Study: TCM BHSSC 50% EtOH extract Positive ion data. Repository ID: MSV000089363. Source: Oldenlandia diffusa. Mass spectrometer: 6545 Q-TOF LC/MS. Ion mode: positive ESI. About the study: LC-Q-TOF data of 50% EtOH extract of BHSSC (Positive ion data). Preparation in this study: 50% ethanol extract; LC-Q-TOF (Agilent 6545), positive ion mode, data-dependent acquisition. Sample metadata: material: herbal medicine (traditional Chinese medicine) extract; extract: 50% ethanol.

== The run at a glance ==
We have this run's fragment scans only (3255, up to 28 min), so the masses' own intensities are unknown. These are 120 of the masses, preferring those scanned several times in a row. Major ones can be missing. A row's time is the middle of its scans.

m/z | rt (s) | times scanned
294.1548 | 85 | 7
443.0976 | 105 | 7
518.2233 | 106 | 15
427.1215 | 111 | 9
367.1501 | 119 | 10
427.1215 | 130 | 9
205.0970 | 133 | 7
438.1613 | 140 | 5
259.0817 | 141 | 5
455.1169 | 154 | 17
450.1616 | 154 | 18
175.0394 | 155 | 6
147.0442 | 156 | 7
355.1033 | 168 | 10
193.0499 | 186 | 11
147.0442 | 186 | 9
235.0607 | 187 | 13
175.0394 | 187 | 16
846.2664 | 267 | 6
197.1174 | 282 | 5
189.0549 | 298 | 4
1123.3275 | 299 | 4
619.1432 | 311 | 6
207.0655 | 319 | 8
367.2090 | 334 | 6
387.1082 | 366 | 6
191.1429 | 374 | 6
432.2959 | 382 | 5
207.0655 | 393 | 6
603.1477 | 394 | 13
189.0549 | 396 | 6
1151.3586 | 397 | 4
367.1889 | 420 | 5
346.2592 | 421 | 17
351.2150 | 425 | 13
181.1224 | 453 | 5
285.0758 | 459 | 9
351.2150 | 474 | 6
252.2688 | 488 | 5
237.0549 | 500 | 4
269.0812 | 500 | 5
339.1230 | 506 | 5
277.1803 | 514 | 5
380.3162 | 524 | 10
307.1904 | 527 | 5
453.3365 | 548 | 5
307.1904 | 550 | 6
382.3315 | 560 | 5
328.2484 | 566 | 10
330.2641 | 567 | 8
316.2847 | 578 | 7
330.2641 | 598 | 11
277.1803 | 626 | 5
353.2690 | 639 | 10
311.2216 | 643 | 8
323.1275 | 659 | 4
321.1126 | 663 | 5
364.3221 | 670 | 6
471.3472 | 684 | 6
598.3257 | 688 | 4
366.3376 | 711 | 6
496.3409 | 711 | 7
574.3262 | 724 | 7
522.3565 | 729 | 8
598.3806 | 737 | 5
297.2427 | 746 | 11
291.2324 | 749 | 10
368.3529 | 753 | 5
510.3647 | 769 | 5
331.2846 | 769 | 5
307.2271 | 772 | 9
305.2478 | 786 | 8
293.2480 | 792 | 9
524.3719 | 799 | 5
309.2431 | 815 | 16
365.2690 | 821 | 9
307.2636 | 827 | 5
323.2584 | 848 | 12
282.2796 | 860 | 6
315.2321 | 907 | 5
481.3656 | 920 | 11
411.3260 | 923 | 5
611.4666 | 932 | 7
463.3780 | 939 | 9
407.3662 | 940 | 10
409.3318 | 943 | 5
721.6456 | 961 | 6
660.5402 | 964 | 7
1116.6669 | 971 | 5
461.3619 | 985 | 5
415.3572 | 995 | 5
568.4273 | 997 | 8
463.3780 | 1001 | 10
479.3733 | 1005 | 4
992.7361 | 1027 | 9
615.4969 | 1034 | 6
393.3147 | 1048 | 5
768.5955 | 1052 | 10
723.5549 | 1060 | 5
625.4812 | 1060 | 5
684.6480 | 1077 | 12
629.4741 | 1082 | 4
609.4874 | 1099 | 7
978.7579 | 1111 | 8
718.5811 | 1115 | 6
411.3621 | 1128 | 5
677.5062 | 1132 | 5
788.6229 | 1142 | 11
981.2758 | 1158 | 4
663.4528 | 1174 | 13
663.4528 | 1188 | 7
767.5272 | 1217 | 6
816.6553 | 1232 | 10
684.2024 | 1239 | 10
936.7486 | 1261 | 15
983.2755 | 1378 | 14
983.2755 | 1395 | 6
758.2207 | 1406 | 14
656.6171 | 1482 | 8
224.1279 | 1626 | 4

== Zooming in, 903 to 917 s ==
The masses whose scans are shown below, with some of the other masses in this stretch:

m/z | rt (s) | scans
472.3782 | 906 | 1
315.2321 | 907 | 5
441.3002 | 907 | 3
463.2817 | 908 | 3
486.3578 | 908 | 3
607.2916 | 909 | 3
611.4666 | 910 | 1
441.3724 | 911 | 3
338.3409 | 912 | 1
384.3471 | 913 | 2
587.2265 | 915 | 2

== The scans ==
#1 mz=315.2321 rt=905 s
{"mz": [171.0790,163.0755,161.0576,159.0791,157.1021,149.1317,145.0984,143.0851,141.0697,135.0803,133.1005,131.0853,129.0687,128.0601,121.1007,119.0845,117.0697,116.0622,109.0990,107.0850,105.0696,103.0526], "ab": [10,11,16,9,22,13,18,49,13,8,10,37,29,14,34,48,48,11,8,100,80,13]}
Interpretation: Ion formula C21H31O2+; adduct and structure open. Confidence 0.99.
Annotated peaks: 105.0696: C8H9+; 107.0850: C8H11+; 116.0622: C9H8+•; 117.0697: C9H9+; 119.0845: C9H11+; 129.0687: C10H9+; 131.0853: C10H11+; 135.0803: C9H11O+; 141.0697: C11H9+; 143.0851: C11H11+; 149.1317: C11H17+; 159.0791: C11H11O+; 163.0755: C10H11O2+; 171.0790: C12H11O+

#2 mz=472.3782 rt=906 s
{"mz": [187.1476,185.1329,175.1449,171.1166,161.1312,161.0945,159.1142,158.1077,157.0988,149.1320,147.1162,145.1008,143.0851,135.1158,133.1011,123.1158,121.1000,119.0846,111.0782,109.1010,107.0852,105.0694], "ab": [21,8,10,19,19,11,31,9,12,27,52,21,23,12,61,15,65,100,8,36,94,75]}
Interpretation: Ion C30H50NO3+, likely [M+NH4]+ of C30H46O3; structure open. Confidence 0.90.
Annotated peaks: 105.0694: C8H9+; 107.0852: C8H11+; 109.1010: C8H13+; 119.0846: C9H11+; 123.1158: C9H15+; 135.1158: C10H15+; 143.0851: C11H11+; 145.1008: C11H13+; 147.1162: C11H15+; 149.1320: C11H17+; 161.1312: C12H17+; 171.1166: C13H15+; 187.1476: C14H19+

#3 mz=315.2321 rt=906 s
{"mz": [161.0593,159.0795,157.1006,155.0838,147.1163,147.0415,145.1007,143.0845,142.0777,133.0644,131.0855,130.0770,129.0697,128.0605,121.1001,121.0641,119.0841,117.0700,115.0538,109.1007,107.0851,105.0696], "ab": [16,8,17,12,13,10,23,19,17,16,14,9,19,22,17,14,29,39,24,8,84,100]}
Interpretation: Ion formula C21H31O2+; adduct and structure open. Confidence 0.99.
Annotated peaks: 105.0696: C8H9+; 107.0851: C8H11+; 109.1007: C8H13+; 115.0538: C9H7+; 117.0700: C9H9+; 119.0841: C9H11+; 121.0641: C8H9O+; 129.0697: C10H9+; 131.0855: C10H11+; 133.0644: C9H9O+; 142.0777: C11H10+•; 143.0845: C11H11+; 145.1007: C11H13+; 147.1163: C11H15+; 157.1006: C12H13+; 159.0795: C11H11O+; 161.0593: C10H9O2+

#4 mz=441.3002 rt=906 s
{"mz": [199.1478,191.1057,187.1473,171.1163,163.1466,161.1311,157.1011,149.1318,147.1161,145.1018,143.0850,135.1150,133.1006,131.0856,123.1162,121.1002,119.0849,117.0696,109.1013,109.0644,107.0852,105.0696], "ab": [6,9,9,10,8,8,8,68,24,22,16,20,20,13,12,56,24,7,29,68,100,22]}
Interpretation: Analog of Orbifomitellic acid (CC(C)=CCCC(C)C1CCC2(C)C3=C(CCC12C)C1(C)CCC(O)C(C)(C(=O)O)C1CC3=O); mass difference -30.0470, -C2H6. So [M+H]+ of C28H40O4. The scaffold is a hypothesis.
Annotated peaks: 105.0696: C8H9+; 107.0852: C8H11+; 109.0644: C7H9O+; 109.1013: C8H13+; 117.0696: C9H9+; 119.0849: C9H11+; 123.1162: C9H15+; 131.0856: C10H11+; 143.0850: C11H11+; 147.1161: C11H15+; 149.1318: C11H17+; 157.1011: C12H13+; 161.1311: C12H17+; 171.1163: C13H15+; 187.1473: C14H19+; 199.1478: C15H19+

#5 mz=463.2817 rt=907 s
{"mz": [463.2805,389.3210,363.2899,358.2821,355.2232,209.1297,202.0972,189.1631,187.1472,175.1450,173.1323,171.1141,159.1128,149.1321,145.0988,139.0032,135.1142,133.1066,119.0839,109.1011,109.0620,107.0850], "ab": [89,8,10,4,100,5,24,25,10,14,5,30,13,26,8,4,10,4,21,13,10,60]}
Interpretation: Elutes with scan 4, and the two masses fit one molecule, C28H40O4, as [M+H]+ there and [M+Na]+ here. The ion is then C28H40NaO4+.
Annotated peaks: 107.0850: C8H11+; 109.0620: C5H10NaO+; 109.1011: C8H13+; 149.1321: C11H17+; 173.1323: C13H17+; 187.1472: C14H19+; 189.1631: C14H21+; 202.0972: C13H14O2+•; 355.2232: C21H32NaO3+; 463.2805: C28H40NaO4+ (precursor)

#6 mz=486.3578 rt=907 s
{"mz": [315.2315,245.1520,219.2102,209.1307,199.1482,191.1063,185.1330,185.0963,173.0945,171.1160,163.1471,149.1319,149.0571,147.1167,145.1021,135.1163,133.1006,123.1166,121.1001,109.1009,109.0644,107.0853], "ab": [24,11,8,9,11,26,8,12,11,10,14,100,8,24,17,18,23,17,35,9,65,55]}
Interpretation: Tentative composition C30H48NO4+. Confidence 0.87.
Annotated peaks: 107.0853: C8H11+; 109.0644: C7H9O+; 109.1009: C8H13+; 123.1166: C9H15+; 135.1163: C10H15+; 147.1167: C11H15+; 149.1319: C11H17+; 163.1471: C12H19+; 171.1160: C13H15+; 173.0945: C12H13O+; 185.0963: C13H13O+; 191.1063: C12H15O2+; 199.1482: C15H19+; 209.1307: C16H17+; 219.2102: C16H27+; 245.1520: C16H21O2+; 315.2315: C21H31O2+

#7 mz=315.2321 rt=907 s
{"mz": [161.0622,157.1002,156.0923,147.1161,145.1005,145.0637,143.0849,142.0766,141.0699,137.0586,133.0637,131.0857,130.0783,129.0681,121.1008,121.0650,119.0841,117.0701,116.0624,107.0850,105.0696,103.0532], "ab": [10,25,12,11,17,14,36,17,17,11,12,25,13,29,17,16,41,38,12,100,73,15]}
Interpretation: Ion formula C21H31O2+; adduct and structure open. Confidence 0.99.
Annotated peaks: 103.0532: C8H7+; 105.0696: C8H9+; 107.0850: C8H11+; 116.0624: C9H8+•; 117.0701: C9H9+; 119.0841: C9H11+; 121.0650: C8H9O+; 131.0857: C10H11+; 133.0637: C9H9O+; 137.0586: C8H9O2+; 141.0699: C11H9+; 142.0766: C11H10+•; 143.0849: C11H11+; 145.0637: C10H9O+; 145.1005: C11H13+; 147.1161: C11H15+; 156.0923: C12H12+•; 157.1002: C12H13+

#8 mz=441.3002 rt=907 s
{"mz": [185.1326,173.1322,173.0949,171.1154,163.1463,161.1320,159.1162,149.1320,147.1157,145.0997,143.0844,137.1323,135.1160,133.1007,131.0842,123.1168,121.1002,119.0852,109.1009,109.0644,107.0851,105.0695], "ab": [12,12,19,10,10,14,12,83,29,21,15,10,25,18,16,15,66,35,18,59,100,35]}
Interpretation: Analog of Orbifomitellic acid (CC(C)=CCCC(C)C1CCC2(C)C3=C(CCC12C)C1(C)CCC(O)C(C)(C(=O)O)C1CC3=O); mass difference -30.0470, -C2H6. So [M+H]+ of C28H40O4. The scaffold is a hypothesis.
Annotated peaks: 105.0695: C8H9+; 107.0851: C8H11+; 109.0644: C7H9O+; 109.1009: C8H13+; 119.0852: C9H11+; 123.1168: C9H15+; 131.0842: C10H11+; 135.1160: C10H15+; 143.0844: C11H11+; 145.0997: C11H13+; 147.1157: C11H15+; 149.1320: C11H17+; 159.1162: C12H15+; 161.1320: C12H17+; 171.1154: C13H15+; 173.0949: C12H13O+; 173.1322: C13H17+; 185.1326: C14H17+

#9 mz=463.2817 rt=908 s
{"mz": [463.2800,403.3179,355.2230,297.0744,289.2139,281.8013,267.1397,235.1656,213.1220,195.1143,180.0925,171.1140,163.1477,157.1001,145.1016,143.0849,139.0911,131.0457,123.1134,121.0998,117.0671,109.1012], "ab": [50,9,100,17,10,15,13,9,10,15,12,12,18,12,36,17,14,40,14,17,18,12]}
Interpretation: Elutes with scan 4, and the two masses fit one molecule, C28H40O4, as [M+H]+ there and [M+Na]+ here. That would make the ion C28H40NaO4+.
Annotated peaks: 109.1012: C8H13+; 131.0457: C7H8NaO+; 143.0849: C11H11+; 145.1016: C11H13+; 157.1001: C12H13+; 163.1477: C12H19+; 180.0925: C14H12+•; 235.1656: C13H24NaO2+; 355.2230: C21H32NaO3+; 463.2800: C28H40NaO4+ (precursor)

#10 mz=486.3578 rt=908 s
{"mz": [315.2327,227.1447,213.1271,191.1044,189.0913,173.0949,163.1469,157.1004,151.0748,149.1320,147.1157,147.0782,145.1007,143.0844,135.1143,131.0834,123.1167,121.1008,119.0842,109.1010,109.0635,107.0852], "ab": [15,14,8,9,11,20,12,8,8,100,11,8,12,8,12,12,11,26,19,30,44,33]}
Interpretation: Tentative composition C30H48NO4+. Confidence 0.87.
Annotated peaks: 107.0852: C8H11+; 109.0635: C7H9O+; 109.1010: C8H13+; 119.0842: C9H11+; 123.1167: C9H15+; 143.0844: C11H11+; 145.1007: C11H13+; 147.1157: C11H15+; 149.1320: C11H17+; 151.0748: C9H11O2+; 157.1004: C12H13+; 163.1469: C12H19+; 173.0949: C12H13O+; 189.0913: C12H13O2+; 213.1271: C15H17O+

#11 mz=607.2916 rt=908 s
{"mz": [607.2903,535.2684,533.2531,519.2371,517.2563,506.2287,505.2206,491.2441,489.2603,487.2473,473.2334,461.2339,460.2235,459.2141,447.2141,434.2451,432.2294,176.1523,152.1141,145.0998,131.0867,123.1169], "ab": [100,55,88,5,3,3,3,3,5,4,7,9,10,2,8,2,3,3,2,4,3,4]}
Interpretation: Tentative composition C36H39N4O5+. Confidence 0.58.
Candidates for C36H38N4O5 [M+H]+, with the chance of each: C=Cc1c(C)c2cc3[nH]c(c(C)c3C=C)c(=O)c3nc(cc4[nH]c(cc1[nH]2)c(C)c4CCC(=O)OC)C(CCC(=O)OC)=C3C (0.25); none of these (0.75)
Annotated peaks: 123.1169: C9H15+; 145.0998: C11H13+; 461.2339: C30H29N4O+; 519.2371: C32H31N4O3+; 533.2531: C33H33N4O3+; 535.2684: C33H35N4O3+; 607.2903: C36H39N4O5+ (precursor)

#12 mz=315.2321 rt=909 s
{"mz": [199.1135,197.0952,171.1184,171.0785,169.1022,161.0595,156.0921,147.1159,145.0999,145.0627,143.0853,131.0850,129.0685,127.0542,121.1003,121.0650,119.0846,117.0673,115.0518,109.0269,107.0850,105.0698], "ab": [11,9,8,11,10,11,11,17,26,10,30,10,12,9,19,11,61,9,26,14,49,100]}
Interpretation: Ion C21H31O2+, likely [M+H]+ of C21H30O2; structure open. Confidence 0.77.
Annotated peaks: 105.0698: C8H9+; 107.0850: C8H11+; 119.0846: C9H11+; 121.0650: C8H9O+; 127.0542: C10H7+; 129.0685: C10H9+; 131.0850: C10H11+; 143.0853: C11H11+; 145.0999: C11H13+; 147.1159: C11H15+; 156.0921: C12H12+•; 161.0595: C10H9O2+

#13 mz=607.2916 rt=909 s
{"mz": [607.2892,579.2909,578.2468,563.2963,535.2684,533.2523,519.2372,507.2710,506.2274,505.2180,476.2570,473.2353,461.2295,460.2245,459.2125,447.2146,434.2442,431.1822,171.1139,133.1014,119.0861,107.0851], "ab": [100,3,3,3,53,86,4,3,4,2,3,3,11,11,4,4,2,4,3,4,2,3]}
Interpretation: Tentative composition C36H39N4O5+. Confidence 0.58.
Candidates for C36H38N4O5 [M+H]+, with the chance of each: C=Cc1c(C)c2cc3[nH]c(c(C)c3C=C)c(=O)c3nc(cc4[nH]c(cc1[nH]2)c(C)c4CCC(=O)OC)C(CCC(=O)OC)=C3C (0.25); none of these (0.75)
Annotated peaks: 459.2125: C29H31O5+; 460.2245: C32H30NO2+; 519.2372: C32H31N4O3+; 533.2523: C33H33N4O3+; 535.2684: C33H35N4O3+; 607.2892: C36H39N4O5+ (precursor)

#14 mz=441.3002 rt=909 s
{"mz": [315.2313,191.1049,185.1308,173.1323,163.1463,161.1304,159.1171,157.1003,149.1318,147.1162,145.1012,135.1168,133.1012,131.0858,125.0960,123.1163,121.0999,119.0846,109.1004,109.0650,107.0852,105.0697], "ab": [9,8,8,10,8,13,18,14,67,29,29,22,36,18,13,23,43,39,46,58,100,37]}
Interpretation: Ion C28H41O4+, likely [M+H]+ of C28H40O4; structure open. Confidence 0.79.
Annotated peaks: 105.0697: C8H9+; 107.0852: C8H11+; 109.0650: C7H9O+; 109.1004: C8H13+; 119.0846: C9H11+; 123.1163: C9H15+; 125.0960: C8H13O+; 131.0858: C10H11+; 135.1168: C10H15+; 145.1012: C11H13+; 147.1162: C11H15+; 149.1318: C11H17+; 157.1003: C12H13+; 159.1171: C12H15+; 173.1323: C13H17+; 185.1308: C14H17+; 191.1049: C12H15O2+; 315.2313: C21H31O2+

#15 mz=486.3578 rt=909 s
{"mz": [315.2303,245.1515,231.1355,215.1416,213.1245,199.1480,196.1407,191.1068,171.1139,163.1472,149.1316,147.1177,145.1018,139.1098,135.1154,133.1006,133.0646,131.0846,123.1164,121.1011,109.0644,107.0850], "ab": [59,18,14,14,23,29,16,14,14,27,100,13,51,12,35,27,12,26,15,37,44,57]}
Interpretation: Tentative composition C30H48NO4+. Confidence 0.87.
Annotated peaks: 107.0850: C8H11+; 109.0644: C7H9O+; 123.1164: C9H15+; 131.0846: C10H11+; 133.0646: C9H9O+; 135.1154: C10H15+; 149.1316: C11H17+; 163.1472: C12H19+; 191.1068: C12H15O2+; 199.1480: C15H19+; 215.1416: C15H19O+; 245.1515: C16H21O2+; 315.2303: C21H31O2+

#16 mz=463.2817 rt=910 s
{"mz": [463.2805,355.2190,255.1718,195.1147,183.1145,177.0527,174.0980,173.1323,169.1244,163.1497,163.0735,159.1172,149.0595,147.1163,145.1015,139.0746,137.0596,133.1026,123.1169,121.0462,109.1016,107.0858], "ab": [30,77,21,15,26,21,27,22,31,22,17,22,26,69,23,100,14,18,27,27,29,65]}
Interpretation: Elutes with scan 4, and the two masses fit one molecule, C28H40O4, as [M+H]+ there and [M+Na]+ here. The ion is then C28H40NaO4+.
Annotated peaks: 107.0858: C8H11+; 109.1016: C8H13+; 123.1169: C9H15+; 137.0596: C8H9O2+; 139.0746: C8H11O2+; 145.1015: C11H13+; 147.1163: C11H15+; 149.0595: C9H9O2+; 159.1172: C12H15+; 173.1323: C13H17+; 177.0527: C8H10NaO3+; 255.1718: C16H24NaO+; 463.2805: C28H40NaO4+ (precursor)

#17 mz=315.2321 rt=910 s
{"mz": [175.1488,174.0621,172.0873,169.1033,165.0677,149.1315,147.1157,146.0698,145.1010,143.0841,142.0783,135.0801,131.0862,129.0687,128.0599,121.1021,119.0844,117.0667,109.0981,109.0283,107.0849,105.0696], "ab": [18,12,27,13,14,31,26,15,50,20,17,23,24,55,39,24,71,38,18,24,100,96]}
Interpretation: Ion C21H31O2+, likely [M+H]+ of C21H30O2; structure open. Confidence 0.76.
Annotated peaks: 105.0696: C8H9+; 107.0849: C8H11+; 109.0283: C6H5O2+; 119.0844: C9H11+; 129.0687: C10H9+; 135.0801: C9H11O+; 143.0841: C11H11+; 145.1010: C11H13+; 147.1157: C11H15+; 149.1315: C11H17+; 172.0873: C12H12O+•

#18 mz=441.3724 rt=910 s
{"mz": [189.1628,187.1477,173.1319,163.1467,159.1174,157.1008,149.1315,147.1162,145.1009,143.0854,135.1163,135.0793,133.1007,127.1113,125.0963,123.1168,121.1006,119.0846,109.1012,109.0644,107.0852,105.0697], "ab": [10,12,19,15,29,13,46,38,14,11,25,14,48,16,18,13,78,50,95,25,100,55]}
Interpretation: Ion formula C30H49O2+; adduct and structure open. Confidence 1.00.
Annotated peaks: 105.0697: C8H9+; 107.0852: C8H11+; 109.0644: C7H9O+; 109.1012: C8H13+; 119.0846: C9H11+; 123.1168: C9H15+; 125.0963: C8H13O+; 127.1113: C8H15O+; 135.0793: C9H11O+; 135.1163: C10H15+; 143.0854: C11H11+; 145.1009: C11H13+; 147.1162: C11H15+; 149.1315: C11H17+; 157.1008: C12H13+; 163.1467: C12H19+; 173.1319: C13H17+; 187.1477: C14H19+; 189.1628: C14H21+

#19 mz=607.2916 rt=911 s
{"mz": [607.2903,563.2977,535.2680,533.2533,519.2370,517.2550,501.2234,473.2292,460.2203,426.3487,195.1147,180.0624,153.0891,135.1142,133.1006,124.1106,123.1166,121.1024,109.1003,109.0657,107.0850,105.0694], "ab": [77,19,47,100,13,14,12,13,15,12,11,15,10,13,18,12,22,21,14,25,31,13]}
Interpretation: Precursor loses CO2 to 563.2977. By mass alone: 123.1166 C9H15+, 109.1003 C8H13+, 107.0850 C8H11+, 105.0694 C8H9+. Formula: undetermined. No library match.

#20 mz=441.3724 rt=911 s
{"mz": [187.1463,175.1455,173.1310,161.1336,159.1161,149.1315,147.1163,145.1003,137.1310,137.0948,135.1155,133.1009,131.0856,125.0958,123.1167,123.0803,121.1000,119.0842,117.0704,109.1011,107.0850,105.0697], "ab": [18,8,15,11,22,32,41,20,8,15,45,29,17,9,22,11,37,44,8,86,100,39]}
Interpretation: Ion formula C30H49O2+; adduct and structure open. Confidence 1.00.
Annotated peaks: 105.0697: C8H9+; 107.0850: C8H11+; 109.1011: C8H13+; 117.0704: C9H9+; 119.0842: C9H11+; 123.0803: C8H11O+; 123.1167: C9H15+; 125.0958: C8H13O+; 131.0856: C10H11+; 135.1155: C10H15+; 137.0948: C9H13O+; 145.1003: C11H13+; 147.1163: C11H15+; 149.1315: C11H17+; 159.1161: C12H15+; 173.1310: C13H17+

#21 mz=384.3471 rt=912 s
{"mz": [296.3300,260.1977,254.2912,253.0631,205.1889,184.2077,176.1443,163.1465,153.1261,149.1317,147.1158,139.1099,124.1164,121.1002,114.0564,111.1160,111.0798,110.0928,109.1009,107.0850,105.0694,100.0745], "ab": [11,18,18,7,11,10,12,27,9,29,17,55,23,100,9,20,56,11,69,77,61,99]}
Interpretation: Ion formula C23H46NO3+; adduct and structure open. Confidence 0.96.
Annotated peaks: 100.0745: C5H10NO+; 105.0694: C8H9+; 107.0850: C8H11+; 109.1009: C8H13+; 111.0798: C7H11O+; 111.1160: C8H15+; 147.1158: C11H15+; 149.1317: C11H17+; 153.1261: C10H17O+; 296.3300: C20H42N+

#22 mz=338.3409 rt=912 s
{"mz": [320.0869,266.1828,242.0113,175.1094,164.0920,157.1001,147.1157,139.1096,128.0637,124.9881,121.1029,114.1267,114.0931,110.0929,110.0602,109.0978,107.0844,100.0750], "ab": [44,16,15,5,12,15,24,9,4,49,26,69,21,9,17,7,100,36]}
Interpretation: By mass alone: 114.1267 C7H16N+, 110.0602 C6H8NO+, 107.0844 C8H11+. Formula: undetermined. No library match.

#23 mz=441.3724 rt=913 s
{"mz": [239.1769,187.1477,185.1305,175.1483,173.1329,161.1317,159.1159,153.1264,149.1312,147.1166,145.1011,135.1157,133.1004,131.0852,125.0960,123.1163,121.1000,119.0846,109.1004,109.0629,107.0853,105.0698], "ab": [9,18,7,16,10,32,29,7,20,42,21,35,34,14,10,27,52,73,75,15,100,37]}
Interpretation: Ion formula C30H49O2+; adduct and structure open. Confidence 1.00.
Annotated peaks: 105.0698: C8H9+; 107.0853: C8H11+; 109.1004: C8H13+; 119.0846: C9H11+; 123.1163: C9H15+; 125.0960: C8H13O+; 131.0852: C10H11+; 135.1157: C10H15+; 145.1011: C11H13+; 147.1166: C11H15+; 149.1312: C11H17+; 153.1264: C10H17O+; 159.1159: C12H15+; 161.1317: C12H17+; 175.1483: C13H19+; 187.1477: C14H19+

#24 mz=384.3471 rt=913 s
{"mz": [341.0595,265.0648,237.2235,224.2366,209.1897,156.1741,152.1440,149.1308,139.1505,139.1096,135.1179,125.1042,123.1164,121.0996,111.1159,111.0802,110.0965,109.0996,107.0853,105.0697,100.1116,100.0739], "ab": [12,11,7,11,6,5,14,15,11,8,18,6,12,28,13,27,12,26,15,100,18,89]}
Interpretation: Ion formula C23H46NO3+; adduct and structure open.

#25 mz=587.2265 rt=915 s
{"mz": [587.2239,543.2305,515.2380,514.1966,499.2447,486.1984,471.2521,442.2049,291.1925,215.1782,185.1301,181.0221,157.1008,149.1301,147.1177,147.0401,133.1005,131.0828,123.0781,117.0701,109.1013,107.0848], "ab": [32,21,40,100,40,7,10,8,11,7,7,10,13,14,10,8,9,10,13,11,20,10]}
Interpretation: By mass alone: 157.1008 C12H13+, 117.0701 C9H9+, 109.1013 C8H13+, 107.0848 C8H11+. Formula: undetermined. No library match.

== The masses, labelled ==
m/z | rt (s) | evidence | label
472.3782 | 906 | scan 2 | probably C30H46O3 [M+NH4]+
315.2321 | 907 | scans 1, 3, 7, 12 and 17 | probably C21H30O2 [M+H]+
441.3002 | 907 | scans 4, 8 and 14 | probably C28H40O4 [M+H]+
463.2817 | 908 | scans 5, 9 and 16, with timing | probably [M+Na]+ of the molecule that gives 441.3002 (C28H40O4)
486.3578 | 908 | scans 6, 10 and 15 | tentatively C30H48NO4+
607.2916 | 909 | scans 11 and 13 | tentatively C36H39N4O5+
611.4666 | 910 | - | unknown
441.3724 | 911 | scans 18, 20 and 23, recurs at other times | C30H49O2+ (perhaps background, or a peak's tail)
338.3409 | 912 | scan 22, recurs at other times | unknown (perhaps background, or a peak's tail)
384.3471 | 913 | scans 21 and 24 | C23H46NO3+
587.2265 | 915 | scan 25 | unknown

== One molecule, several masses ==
- At 907 s, 2 masses probably come from one molecule, C28H40O4: 441.3002 [M+H]+ and 463.2817 [M+Na]+.